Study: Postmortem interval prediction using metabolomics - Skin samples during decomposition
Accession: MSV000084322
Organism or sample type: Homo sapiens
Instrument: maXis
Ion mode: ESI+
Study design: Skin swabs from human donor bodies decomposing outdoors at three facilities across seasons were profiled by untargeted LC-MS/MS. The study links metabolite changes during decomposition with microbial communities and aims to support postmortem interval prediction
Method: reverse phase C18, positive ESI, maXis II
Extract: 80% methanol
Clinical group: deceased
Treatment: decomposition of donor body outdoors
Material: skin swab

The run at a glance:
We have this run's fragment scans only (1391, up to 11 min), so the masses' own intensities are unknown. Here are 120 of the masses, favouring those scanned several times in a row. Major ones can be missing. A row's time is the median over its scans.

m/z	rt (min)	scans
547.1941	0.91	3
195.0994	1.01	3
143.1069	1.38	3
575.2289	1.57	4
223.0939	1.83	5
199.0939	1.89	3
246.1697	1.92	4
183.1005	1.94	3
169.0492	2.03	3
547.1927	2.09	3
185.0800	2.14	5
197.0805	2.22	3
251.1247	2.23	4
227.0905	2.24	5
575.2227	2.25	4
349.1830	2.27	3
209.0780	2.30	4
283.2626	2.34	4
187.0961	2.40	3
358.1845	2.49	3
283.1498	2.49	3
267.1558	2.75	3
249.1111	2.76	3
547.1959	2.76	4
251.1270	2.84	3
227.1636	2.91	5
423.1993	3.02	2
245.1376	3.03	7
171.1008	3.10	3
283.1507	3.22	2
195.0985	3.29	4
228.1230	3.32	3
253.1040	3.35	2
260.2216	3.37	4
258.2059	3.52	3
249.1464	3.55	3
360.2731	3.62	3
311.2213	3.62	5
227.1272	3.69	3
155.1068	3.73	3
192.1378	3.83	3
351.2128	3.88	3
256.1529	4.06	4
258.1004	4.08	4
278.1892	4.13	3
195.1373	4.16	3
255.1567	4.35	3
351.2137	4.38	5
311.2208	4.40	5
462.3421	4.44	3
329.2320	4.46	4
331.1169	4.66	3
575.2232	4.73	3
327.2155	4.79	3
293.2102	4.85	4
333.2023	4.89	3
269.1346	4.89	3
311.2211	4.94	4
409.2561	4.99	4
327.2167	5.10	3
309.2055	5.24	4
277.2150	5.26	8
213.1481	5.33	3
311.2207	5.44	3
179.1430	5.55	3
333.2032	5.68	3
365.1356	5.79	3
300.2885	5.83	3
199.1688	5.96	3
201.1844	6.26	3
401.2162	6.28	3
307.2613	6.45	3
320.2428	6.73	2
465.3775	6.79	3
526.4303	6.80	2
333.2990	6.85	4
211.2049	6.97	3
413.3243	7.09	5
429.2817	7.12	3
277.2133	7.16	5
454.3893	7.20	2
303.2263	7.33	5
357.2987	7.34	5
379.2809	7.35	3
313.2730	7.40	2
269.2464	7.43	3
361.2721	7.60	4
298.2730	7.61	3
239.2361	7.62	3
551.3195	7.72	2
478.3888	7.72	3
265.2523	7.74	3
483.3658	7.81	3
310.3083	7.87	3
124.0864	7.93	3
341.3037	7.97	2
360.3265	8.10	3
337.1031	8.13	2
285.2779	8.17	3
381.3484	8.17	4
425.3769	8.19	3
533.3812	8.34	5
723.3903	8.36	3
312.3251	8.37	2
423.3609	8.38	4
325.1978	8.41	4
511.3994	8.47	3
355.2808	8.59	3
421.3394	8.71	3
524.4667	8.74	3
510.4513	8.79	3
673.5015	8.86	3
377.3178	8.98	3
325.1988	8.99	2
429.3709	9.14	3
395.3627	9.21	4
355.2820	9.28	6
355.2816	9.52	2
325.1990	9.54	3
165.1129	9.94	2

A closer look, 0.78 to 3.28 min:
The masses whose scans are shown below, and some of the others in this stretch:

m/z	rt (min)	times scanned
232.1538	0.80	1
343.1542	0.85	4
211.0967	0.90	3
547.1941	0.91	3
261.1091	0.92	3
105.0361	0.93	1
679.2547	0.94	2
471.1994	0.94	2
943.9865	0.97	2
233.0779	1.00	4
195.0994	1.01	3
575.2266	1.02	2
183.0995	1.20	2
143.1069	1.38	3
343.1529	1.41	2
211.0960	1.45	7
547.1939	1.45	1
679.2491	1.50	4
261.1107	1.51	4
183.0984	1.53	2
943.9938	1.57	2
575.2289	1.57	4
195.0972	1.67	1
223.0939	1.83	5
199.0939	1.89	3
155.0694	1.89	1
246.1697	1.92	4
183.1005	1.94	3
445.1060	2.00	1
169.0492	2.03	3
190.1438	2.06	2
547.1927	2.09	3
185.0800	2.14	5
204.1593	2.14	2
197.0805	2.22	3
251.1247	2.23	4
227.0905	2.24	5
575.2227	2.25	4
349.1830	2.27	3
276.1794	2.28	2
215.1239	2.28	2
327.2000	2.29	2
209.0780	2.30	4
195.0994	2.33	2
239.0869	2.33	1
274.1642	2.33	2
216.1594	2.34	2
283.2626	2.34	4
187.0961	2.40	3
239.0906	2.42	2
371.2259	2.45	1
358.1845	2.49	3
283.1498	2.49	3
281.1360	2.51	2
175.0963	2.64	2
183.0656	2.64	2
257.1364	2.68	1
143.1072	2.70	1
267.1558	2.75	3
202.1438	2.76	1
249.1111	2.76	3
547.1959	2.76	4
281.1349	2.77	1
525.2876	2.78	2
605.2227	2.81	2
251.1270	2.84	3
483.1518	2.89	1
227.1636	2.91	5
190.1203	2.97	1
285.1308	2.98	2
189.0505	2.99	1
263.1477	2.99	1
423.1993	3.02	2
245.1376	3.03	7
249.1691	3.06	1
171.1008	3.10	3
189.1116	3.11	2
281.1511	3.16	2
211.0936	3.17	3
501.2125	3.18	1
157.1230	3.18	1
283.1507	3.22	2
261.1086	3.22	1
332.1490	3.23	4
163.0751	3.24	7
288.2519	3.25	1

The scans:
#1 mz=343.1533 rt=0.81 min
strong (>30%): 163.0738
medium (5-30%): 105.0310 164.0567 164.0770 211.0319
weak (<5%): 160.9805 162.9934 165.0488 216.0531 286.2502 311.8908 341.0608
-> Likely formula C20H22O5 ([M+H]+, ion C20H23O5+). This scan alone may not settle the call. Estimated probability 0.79.
Assigned peaks:
  163.0738 = C10H11O2+
Candidates for C20H22O5 [M+H]+, with the chance of each:
  Di(propylene glycol) dibenzoate, CC(COCC(C)OC(=O)c1ccccc1)OC(=O)c1ccccc1 (0.22)
  something else (0.78)

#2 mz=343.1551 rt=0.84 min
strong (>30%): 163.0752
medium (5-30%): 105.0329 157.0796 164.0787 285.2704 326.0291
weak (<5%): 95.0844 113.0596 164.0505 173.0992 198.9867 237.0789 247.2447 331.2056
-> [M+H]+ of C20H22O5; probably Di(propylene glycol) dibenzoate, CC(COCC(C)OC(=O)c1ccccc1)OC(=O)c1ccccc1 or a near isomer. Estimated probability 0.79. Likely class: Benzene and substituted derivatives. This scan alone may not settle the call.
Assigned peaks:
  163.0752 = C10H11O2+
  105.0329 = C7H5O+
  95.0844 = C7H11+
Candidates for C20H22O5 [M+H]+, with the chance of each:
  Di(propylene glycol) dibenzoate, CC(COCC(C)OC(=O)c1ccccc1)OC(=O)c1ccccc1 (0.39)
  2-(2-benzoyloxypropoxy)propyl benzoate, CC(COC(=O)c1ccccc1)OCC(C)OC(=O)c1ccccc1 (0.09)
  3-(3-benzoyloxypropoxy)propyl benzoate, O=C(OCCCOCCCOC(=O)c1ccccc1)c1ccccc1 (0.08)
  2-(1-benzoyloxypropan-2-yloxy)propyl benzoate, CC(COC(=O)c1ccccc1)OC(C)COC(=O)c1ccccc1 (0.07)
  something else (0.37)

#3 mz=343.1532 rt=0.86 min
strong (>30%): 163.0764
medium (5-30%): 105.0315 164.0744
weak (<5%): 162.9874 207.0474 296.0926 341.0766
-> Tentatively Di(propylene glycol) dibenzoate, CC(COCC(C)OC(=O)c1ccccc1)OC(=O)c1ccccc1 (C20H22O5, [M+H]+). This scan alone may not settle the call. Estimated probability 0.53.
Assigned peaks:
  163.0764 = C10H11O2+
Candidates for C20H22O5 [M+H]+, with the chance of each:
  Di(propylene glycol) dibenzoate, CC(COCC(C)OC(=O)c1ccccc1)OC(=O)c1ccccc1 (0.53)
  2-(2-benzoyloxypropoxy)propyl benzoate, CC(COC(=O)c1ccccc1)OCC(C)OC(=O)c1ccccc1 (0.10)
  3-(3-benzoyloxypropoxy)propyl benzoate, O=C(OCCCOCCCOC(=O)c1ccccc1)c1ccccc1 (0.09)
  3-(2-benzoyloxypropoxy)propyl benzoate, CC(COCCCOC(=O)c1ccccc1)OC(=O)c1ccccc1 (0.05)
  something else (0.23)

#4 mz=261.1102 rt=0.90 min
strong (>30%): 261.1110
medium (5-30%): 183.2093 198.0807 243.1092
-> Tentative composition C15H17O4+. This scan alone may not settle the call.

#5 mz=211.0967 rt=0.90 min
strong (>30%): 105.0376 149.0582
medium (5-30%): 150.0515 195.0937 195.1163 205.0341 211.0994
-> Likely 2-(2-Hydroxyethoxy)ethyl benzoate, O=C(OCCOCCO)c1ccccc1 (C11H14O4, [M+H]+). Estimated probability 0.74. Likely class: Benzene and substituted derivatives. This scan alone may not settle the call.
Assigned peaks:
  149.0582 = C9H9O2+ (piece *CCOC(=O)c1ccccc1)
Candidates for C11H14O4 [M+H]+, with the chance of each:
  2-(2-Hydroxyethoxy)ethyl benzoate, O=C(OCCOCCO)c1ccccc1 (0.74)
  something else (0.26)

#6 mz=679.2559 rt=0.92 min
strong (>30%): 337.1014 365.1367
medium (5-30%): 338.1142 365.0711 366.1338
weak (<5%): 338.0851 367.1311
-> Tentative formulas, best first: C33H43O15+, score 0.44; C31H44NaO15+, score 0.12.

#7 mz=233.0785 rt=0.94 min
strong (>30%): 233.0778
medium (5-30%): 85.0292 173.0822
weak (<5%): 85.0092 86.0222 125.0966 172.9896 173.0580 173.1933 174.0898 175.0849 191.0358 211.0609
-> Likely formula C11H14O4 ([M+Na]+, ion C11H14NaO4+). Another ion of the same compound would help confirm this. Estimated probability 0.79.
Assigned peaks:
  233.0778 = precursor
  173.0822 = C8H13O4+ (C3HNa lost)
  173.0580 = C9H10NaO2+ (C2H4O2 lost)
  125.0966 = C8H13O+
  85.0292 = C4H5O2+

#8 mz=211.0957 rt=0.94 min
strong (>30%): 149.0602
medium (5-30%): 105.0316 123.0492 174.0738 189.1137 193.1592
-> Likely 2-(2-Hydroxyethoxy)ethyl benzoate, O=C(OCCOCCO)c1ccccc1 (C11H14O4, [M+H]+). Estimated probability 0.74. Likely class: Benzene and substituted derivatives. This scan alone may not settle the call.
Assigned peaks:
  149.0602 = C9H9O2+ (piece *CCOC(=O)c1ccccc1)
Candidates for C11H14O4 [M+H]+, with the chance of each:
  2-(2-Hydroxyethoxy)ethyl benzoate, O=C(OCCOCCO)c1ccccc1 (0.74)
  something else (0.26)

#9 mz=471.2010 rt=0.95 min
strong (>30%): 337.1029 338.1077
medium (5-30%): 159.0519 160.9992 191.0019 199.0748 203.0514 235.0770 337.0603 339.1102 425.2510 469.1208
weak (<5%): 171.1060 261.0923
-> Likely formula C24H32O8 ([M+Na]+, ion C24H32NaO8+). This scan alone may not settle the call. Estimated probability 0.71.
Assigned peaks:
  337.1029 = C18H18NaO5+
  261.0923 = C9H18NaO7+

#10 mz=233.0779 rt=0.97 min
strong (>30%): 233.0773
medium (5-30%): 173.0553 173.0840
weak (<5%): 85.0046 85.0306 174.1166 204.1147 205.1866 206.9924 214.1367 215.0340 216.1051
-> Tentative composition C11H14NaO4+. Another ion of the same compound would help confirm this.

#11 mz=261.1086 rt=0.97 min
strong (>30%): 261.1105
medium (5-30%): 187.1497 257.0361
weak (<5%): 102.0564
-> Tentative composition C15H17O4+. This scan alone may not settle the call.

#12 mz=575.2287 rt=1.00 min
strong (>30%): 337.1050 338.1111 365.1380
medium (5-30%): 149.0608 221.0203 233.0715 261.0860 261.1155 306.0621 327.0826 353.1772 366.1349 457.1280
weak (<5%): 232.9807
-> Likely formula C31H36O9 ([M+Na]+, ion C31H36NaO9+). This scan alone may not settle the call. Estimated probability 0.74.
Assigned peaks:
  457.1280 = C25H22NaO7+
  327.0826 = C16H16NaO6+
  261.0860 = C16H14NaO2+
  149.0608 = C9H9O2+

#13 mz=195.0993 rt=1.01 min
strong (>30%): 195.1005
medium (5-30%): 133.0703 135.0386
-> Tentative composition C11H15O3+. This scan alone may not settle the call.

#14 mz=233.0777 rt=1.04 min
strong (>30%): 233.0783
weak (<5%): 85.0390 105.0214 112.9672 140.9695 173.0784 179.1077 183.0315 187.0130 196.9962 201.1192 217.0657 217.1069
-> Tentative composition C11H14NaO4+. Another ion of the same compound would help confirm this.

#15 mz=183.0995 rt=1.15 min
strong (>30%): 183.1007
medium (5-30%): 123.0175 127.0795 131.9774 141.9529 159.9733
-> Tentative composition C10H15O3+. This scan alone may not settle the call.

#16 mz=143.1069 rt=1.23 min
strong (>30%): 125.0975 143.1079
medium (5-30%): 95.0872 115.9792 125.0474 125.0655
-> Likely formula C8H14O2 ([M+H]+, ion C8H15O2+). Estimated probability 0.86.
Assigned peaks:
  143.1079 = precursor
  125.0975 = C8H13O+ (H2O lost)
  95.0872 = C7H11+ (CH4O2 lost)
Candidates for C8H14O2 [M+H]+, with the chance of each:
  CCCC1CCCC(=O)O1 (0.35)
  2-oxabicyclo[3.3.1]nonan-5-ol, OC12CCCC(C1)OCC2 (0.12)
  1,4-dimethyl-2,6-dioxabicyclo[3.2.1]octane, CC1COC2(C)COC1C2 (0.08)
  something else (0.45)

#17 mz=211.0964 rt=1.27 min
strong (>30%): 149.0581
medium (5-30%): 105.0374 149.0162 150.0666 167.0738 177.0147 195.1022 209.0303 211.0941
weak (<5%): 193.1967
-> Likely 2-(2-Hydroxyethoxy)ethyl benzoate, O=C(OCCOCCO)c1ccccc1 (C11H14O4, [M+H]+). Estimated probability 0.76. Likely class: Benzene and substituted derivatives. This scan alone may not settle the call.
Assigned peaks:
  211.0941 = precursor
  149.0581 = C9H9O2+ (piece *CCOC(=O)c1ccccc1)
Candidates for C11H14O4 [M+H]+, with the chance of each:
  2-(2-Hydroxyethoxy)ethyl benzoate, O=C(OCCOCCO)c1ccccc1 (0.76)
  something else (0.24)

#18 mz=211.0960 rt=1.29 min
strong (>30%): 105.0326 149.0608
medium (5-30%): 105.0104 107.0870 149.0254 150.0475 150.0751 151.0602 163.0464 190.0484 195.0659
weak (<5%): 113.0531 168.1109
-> Likely formula C11H14O4 ([M+H]+, ion C11H15O4+). Estimated probability 0.81.
Assigned peaks:
  195.0659 = C10H11O4+ (CH4 lost)
  149.0608 = C9H9O2+ (C2H6O2 lost)
  107.0870 = C8H11+
  105.0326 = C7H5O+
Candidates for C11H14O4 [M+H]+, with the chance of each:
  2-(2-Hydroxyethoxy)ethyl benzoate, O=C(OCCOCCO)c1ccccc1 (0.46)
  2-(methoxymethoxy)ethyl benzoate, COCOCCOC(=O)c1ccccc1 (0.20)
  something else (0.34)

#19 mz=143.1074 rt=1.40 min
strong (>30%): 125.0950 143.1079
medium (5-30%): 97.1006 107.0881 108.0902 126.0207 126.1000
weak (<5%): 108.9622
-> Likely formula C8H14O2 ([M+H]+, ion C8H15O2+). This scan alone may not settle the call. Estimated probability 0.91.
Assigned peaks:
  143.1079 = precursor
  125.0950 = C8H13O+ (H2O lost)
  97.1006 = C7H13+ (CH2O2 lost)
Candidates for C8H14O2 [M+H]+, with the chance of each:
  gamma-Octanolactone, CCCCC1CCC(=O)O1 (0.09)
  3,6-Octanedione, CCC(=O)CCC(=O)CC (0.04)
  6-methylheptane-2,5-dione, CC(=O)CCC(=O)C(C)C (0.03)
  3-methylheptane-2,6-dione, CC(=O)CCC(C)C(C)=O (0.03)
  2,5-Octanedione, CCCC(=O)CCC(C)=O (0.03)
  something else (0.78)

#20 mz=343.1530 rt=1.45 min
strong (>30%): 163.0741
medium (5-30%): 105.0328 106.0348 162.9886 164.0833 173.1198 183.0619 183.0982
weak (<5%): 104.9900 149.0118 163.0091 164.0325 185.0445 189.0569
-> Tentatively Di(propylene glycol) dibenzoate, CC(COCC(C)OC(=O)c1ccccc1)OC(=O)c1ccccc1 (C20H22O5, [M+H]+). Estimated probability 0.55. Likely class: Benzene and substituted derivatives.
Assigned peaks:
  185.0445 = C8H9O5+
  163.0741 = C10H11O2+
  105.0328 = C7H5O+
Candidates for C20H22O5 [M+H]+, with the chance of each:
  Di(propylene glycol) dibenzoate, CC(COCC(C)OC(=O)c1ccccc1)OC(=O)c1ccccc1 (0.55)
  2-(2-benzoyloxypropoxy)propyl benzoate, CC(COC(=O)c1ccccc1)OCC(C)OC(=O)c1ccccc1 (0.20)
  3-(3-benzoyloxypropoxy)propyl benzoate, O=C(OCCCOCCCOC(=O)c1ccccc1)c1ccccc1 (0.06)
  2-(1-benzoyloxypropan-2-yloxy)propyl benzoate, CC(COC(=O)c1ccccc1)OC(C)COC(=O)c1ccccc1 (0.06)
  something else (0.13)

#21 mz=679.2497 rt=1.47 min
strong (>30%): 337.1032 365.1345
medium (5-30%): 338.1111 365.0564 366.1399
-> Tentative composition C35H35N8O5S+. This scan alone may not settle the call. Estimated probability 0.62.
Candidates for C35H34N8O5S [M+H]+, with the chance of each:
  [C-]#[N+]C(=Cc1cc2c(s1)-c1ccc(N(C)CCOC(=O)NCc3ccc(COc4nc(N)nc5nc[nH]c45)cc3)cc1C2(C)C)C(=O)OC (0.16)
  COC(=O)C(C#N)=Cc1cc2c(s1)-c1ccc(N(C)CCOC(=O)NCc3ccc(COc4nc(N)nc5nc[nH]c45)cc3)cc1C2(C)C (0.07)
  something else (0.77)

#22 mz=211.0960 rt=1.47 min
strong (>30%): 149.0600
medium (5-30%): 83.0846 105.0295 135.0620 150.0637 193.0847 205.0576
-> Likely 2-(2-Hydroxyethoxy)ethyl benzoate, O=C(OCCOCCO)c1ccccc1 (C11H14O4, [M+H]+). Estimated probability 0.73. Likely class: Benzene and substituted derivatives.
Assigned peaks:
  193.0847 = C11H13O3+ (H2O lost)
  149.0600 = C9H9O2+ (piece *CCOC(=O)c1ccccc1)
  83.0846 = C6H11+
Candidates for C11H14O4 [M+H]+, with the chance of each:
  2-(2-Hydroxyethoxy)ethyl benzoate, O=C(OCCOCCO)c1ccccc1 (0.73)
  something else (0.27)

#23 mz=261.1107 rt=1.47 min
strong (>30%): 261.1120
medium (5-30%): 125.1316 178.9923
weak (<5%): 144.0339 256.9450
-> Tentative composition C15H17O4+. This scan alone may not settle the call.

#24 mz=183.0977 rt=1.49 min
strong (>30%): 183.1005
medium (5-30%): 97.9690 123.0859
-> Reads as inorganic or metal-containing ion. This scan alone may not settle the call. Estimated probability 0.75.

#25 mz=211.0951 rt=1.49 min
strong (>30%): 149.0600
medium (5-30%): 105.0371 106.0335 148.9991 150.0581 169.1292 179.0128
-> Likely 2-(2-Hydroxyethoxy)ethyl benzoate, O=C(OCCOCCO)c1ccccc1 (C11H14O4, [M+H]+). Estimated probability 0.77. Likely class: Benzene and substituted derivatives. This scan alone may not settle the call.
Assigned peaks:
  149.0600 = C9H9O2+ (piece *CCOC(=O)c1ccccc1)
Candidates for C11H14O4 [M+H]+, with the chance of each:
  2-(2-Hydroxyethoxy)ethyl benzoate, O=C(OCCOCCO)c1ccccc1 (0.77)
  something else (0.23)

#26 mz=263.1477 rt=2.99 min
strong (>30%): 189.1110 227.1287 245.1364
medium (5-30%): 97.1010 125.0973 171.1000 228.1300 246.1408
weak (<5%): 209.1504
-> A weak lead: MG 9:1;O2, C12H22O6, [M+H]+. Estimated probability 0.51.
Assigned peaks:
  245.1364 = C12H21O5+ (H2O lost)
  227.1287 = C12H19O4+ (2 H2O lost)
  189.1110 = C9H17O4+ (C3H6O2 lost)
  171.1000 = C9H15O3+ (C3H8O3 lost)
  125.0973 = C8H13O+
  97.1010 = C7H13+

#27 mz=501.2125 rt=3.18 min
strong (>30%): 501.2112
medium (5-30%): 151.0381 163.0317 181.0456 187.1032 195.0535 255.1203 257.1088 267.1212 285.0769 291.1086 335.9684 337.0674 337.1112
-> Tentative composition C25H34NaO9+. Another ion of the same compound would help confirm this.

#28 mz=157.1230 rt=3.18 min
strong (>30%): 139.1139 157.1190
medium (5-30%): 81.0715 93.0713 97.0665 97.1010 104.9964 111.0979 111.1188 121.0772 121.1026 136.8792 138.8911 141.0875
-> Ion formula C9H17O2+; adduct and structure open. This scan alone may not settle the call.

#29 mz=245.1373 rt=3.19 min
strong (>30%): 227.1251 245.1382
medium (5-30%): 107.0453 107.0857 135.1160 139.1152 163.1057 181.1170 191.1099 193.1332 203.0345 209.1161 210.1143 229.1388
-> Comes out with scan 26, and the two masses fit one molecule, C12H22O6, as [M+H]+ there and [M+H-H2O]+ here. That would make the ion C12H21O5+.

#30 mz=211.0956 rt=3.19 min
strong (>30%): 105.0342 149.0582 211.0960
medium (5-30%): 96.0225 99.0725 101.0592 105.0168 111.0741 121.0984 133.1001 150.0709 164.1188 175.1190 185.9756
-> Tentative composition C11H15O4+. Estimated probability 0.65.
Assigned peaks:
  211.0960 = precursor
  149.0582 = C9H9O2+ (C2H6O2 lost)
  133.1001 = C10H13+ (CH2O4 lost)
  105.0342 = C7H5O+
  105.0168 = C3H5O4+
  101.0592 = C5H9O2+
Candidates for C11H14O4 [M+H]+, with the chance of each:
  2-(2-Hydroxyethoxy)ethyl benzoate, O=C(OCCOCCO)c1ccccc1 (0.29)
  something else (0.71)

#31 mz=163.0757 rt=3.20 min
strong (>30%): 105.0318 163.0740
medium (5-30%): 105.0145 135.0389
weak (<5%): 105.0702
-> Ion formula C10H11O2+; adduct and structure open. May be an in-source fragment. Estimated probability 0.92.
Assigned peaks:
  163.0740 = precursor
  105.0702 = C8H9+ (C2H2O2 lost)
  105.0318 = C7H5O+ (C3H6O lost)

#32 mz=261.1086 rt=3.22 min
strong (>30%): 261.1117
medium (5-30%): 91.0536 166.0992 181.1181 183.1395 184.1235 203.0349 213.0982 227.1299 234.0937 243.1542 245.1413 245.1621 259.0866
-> Tentative composition C13H18NaO4+. Another ion of the same compound would help confirm this.

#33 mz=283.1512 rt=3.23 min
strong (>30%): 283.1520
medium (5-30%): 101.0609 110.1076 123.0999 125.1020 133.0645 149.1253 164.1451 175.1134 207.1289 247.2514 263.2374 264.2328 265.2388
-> Tentative composition C15H23O5+. This scan alone may not settle the call.

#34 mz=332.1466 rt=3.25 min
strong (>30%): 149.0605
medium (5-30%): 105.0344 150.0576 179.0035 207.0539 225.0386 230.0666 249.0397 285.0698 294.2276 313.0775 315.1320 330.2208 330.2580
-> Ion formula C18H22NO5+; adduct and structure open. This scan alone may not settle the call. Estimated probability 0.96.
Assigned peaks:
  149.0605 = C9H9O2+
  105.0344 = C7H5O+

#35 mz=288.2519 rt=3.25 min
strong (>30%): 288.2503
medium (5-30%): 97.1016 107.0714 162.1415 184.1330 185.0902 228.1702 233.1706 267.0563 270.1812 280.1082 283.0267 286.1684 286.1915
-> Tentative composition C16H34NO3+.

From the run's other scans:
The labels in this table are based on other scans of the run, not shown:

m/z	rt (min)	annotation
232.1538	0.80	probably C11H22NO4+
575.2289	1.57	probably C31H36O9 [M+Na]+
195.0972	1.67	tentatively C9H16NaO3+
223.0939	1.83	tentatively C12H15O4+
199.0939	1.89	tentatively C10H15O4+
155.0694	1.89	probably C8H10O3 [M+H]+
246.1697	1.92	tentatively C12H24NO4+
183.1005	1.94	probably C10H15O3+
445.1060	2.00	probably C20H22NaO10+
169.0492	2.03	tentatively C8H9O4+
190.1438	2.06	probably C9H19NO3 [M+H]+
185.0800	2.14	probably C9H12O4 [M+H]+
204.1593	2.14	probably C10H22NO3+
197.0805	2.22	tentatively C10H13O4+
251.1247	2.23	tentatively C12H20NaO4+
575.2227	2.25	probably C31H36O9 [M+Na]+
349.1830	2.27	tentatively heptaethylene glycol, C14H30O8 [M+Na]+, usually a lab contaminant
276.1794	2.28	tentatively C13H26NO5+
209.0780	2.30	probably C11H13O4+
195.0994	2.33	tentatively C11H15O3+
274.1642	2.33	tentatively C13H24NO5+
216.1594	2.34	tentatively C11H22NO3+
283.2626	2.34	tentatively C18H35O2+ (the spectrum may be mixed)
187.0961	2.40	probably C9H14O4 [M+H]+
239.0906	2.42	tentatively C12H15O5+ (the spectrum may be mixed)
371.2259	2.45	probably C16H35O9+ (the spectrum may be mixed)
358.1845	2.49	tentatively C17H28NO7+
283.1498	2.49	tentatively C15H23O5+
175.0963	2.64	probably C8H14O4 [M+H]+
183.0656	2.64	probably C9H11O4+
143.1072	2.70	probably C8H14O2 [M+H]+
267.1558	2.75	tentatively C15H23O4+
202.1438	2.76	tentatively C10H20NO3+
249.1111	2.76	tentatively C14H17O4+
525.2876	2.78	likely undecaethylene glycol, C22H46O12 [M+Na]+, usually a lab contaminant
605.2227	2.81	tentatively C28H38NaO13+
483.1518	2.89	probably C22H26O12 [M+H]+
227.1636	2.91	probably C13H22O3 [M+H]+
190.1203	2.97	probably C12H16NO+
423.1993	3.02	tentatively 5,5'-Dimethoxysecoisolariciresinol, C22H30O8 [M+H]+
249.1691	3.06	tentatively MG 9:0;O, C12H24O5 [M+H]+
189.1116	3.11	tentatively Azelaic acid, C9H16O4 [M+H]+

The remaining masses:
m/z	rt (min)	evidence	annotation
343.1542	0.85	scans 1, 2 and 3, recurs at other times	likely Di(propylene glycol) dibenzoate or an isomer, C20H22O5 [M+H]+, usually a lab contaminant (perhaps background, or a peak's tail)
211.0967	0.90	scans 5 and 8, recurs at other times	likely 2-(2-Hydroxyethoxy)ethyl benzoate, C11H14O4 [M+H]+, usually a lab contaminant (perhaps background, or a peak's tail)
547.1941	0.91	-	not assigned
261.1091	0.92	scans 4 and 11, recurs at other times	tentatively C15H17O4+ (perhaps background, or a peak's tail)
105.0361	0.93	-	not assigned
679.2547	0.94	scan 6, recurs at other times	not assigned (perhaps background, or a peak's tail)
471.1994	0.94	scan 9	probably C24H32O8 [M+Na]+
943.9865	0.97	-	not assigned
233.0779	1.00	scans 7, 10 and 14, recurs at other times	probably C11H14O4 [M+Na]+ (perhaps background, or a peak's tail)
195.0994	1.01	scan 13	tentatively C11H15O3+
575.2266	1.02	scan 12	probably C31H36O9 [M+Na]+
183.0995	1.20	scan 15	tentatively C10H15O3+
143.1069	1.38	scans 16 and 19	probably C8H14O2 [M+H]+
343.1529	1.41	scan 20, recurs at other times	tentatively Di(propylene glycol) dibenzoate, C20H22O5 [M+H]+, usually a lab contaminant (perhaps background, or a peak's tail)
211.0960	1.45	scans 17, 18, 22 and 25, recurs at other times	likely 2-(2-Hydroxyethoxy)ethyl benzoate, C11H14O4 [M+H]+, usually a lab contaminant (perhaps background, or a peak's tail)
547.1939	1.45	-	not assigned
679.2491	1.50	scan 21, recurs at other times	tentatively C35H35N8O5S+ (perhaps background, or a peak's tail)
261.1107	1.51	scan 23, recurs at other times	tentatively C15H17O4+ (perhaps background, or a peak's tail)
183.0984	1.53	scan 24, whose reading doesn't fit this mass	not assigned
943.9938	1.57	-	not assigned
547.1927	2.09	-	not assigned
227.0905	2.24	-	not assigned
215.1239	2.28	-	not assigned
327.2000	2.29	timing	probably [M+H]+ of the molecule that gives 349.1830 (tentatively heptaethylene glycol), usually a lab contaminant
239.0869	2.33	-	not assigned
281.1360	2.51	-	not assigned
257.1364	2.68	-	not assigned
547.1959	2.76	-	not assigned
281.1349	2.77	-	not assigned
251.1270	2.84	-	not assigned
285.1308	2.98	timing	probably [M+Na]+ of the molecule that gives 263.1477 (tentatively MG 9:1;O2)
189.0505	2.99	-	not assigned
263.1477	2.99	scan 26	tentatively MG 9:1;O2, C12H22O6 [M+H]+
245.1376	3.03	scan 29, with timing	probably [M+H-H2O]+ of the molecule that gives 263.1477 (tentatively MG 9:1;O2)
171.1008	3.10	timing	probably [M+H-H2O]+ of the molecule that gives 189.1116 (tentatively Azelaic acid)
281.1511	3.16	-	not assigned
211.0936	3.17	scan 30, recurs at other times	tentatively C11H15O4+ (perhaps background, or a peak's tail)
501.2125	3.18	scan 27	tentatively C25H34NaO9+
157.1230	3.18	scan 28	probably C9H17O2+
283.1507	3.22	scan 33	tentatively C15H23O5+
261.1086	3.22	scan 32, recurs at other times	tentatively C13H18NaO4+ (perhaps background, or a peak's tail)
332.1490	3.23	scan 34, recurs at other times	probably C18H22NO5+ (perhaps background, or a peak's tail)
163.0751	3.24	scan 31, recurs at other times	C10H11O2+ (perhaps background, or a peak's tail)
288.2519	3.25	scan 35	tentatively C16H34NO3+

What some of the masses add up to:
- At 2.27 min, 2 masses probably come from one molecule, tentatively heptaethylene glycol (C14H30O8), usually a lab contaminant: 349.1830 [M+Na]+ and 327.2000 [M+H]+.
- At 2.99 min, 3 masses probably come from one molecule, tentatively MG 9:1;O2 (C12H22O6): 263.1477 [M+H]+, 285.1308 [M+Na]+ and 245.1376 [M+H-H2O]+.
- At 3.11 min, 2 masses probably come from one molecule, tentatively Azelaic acid (C9H16O4): 189.1116 [M+H]+ and 171.1008 [M+H-H2O]+.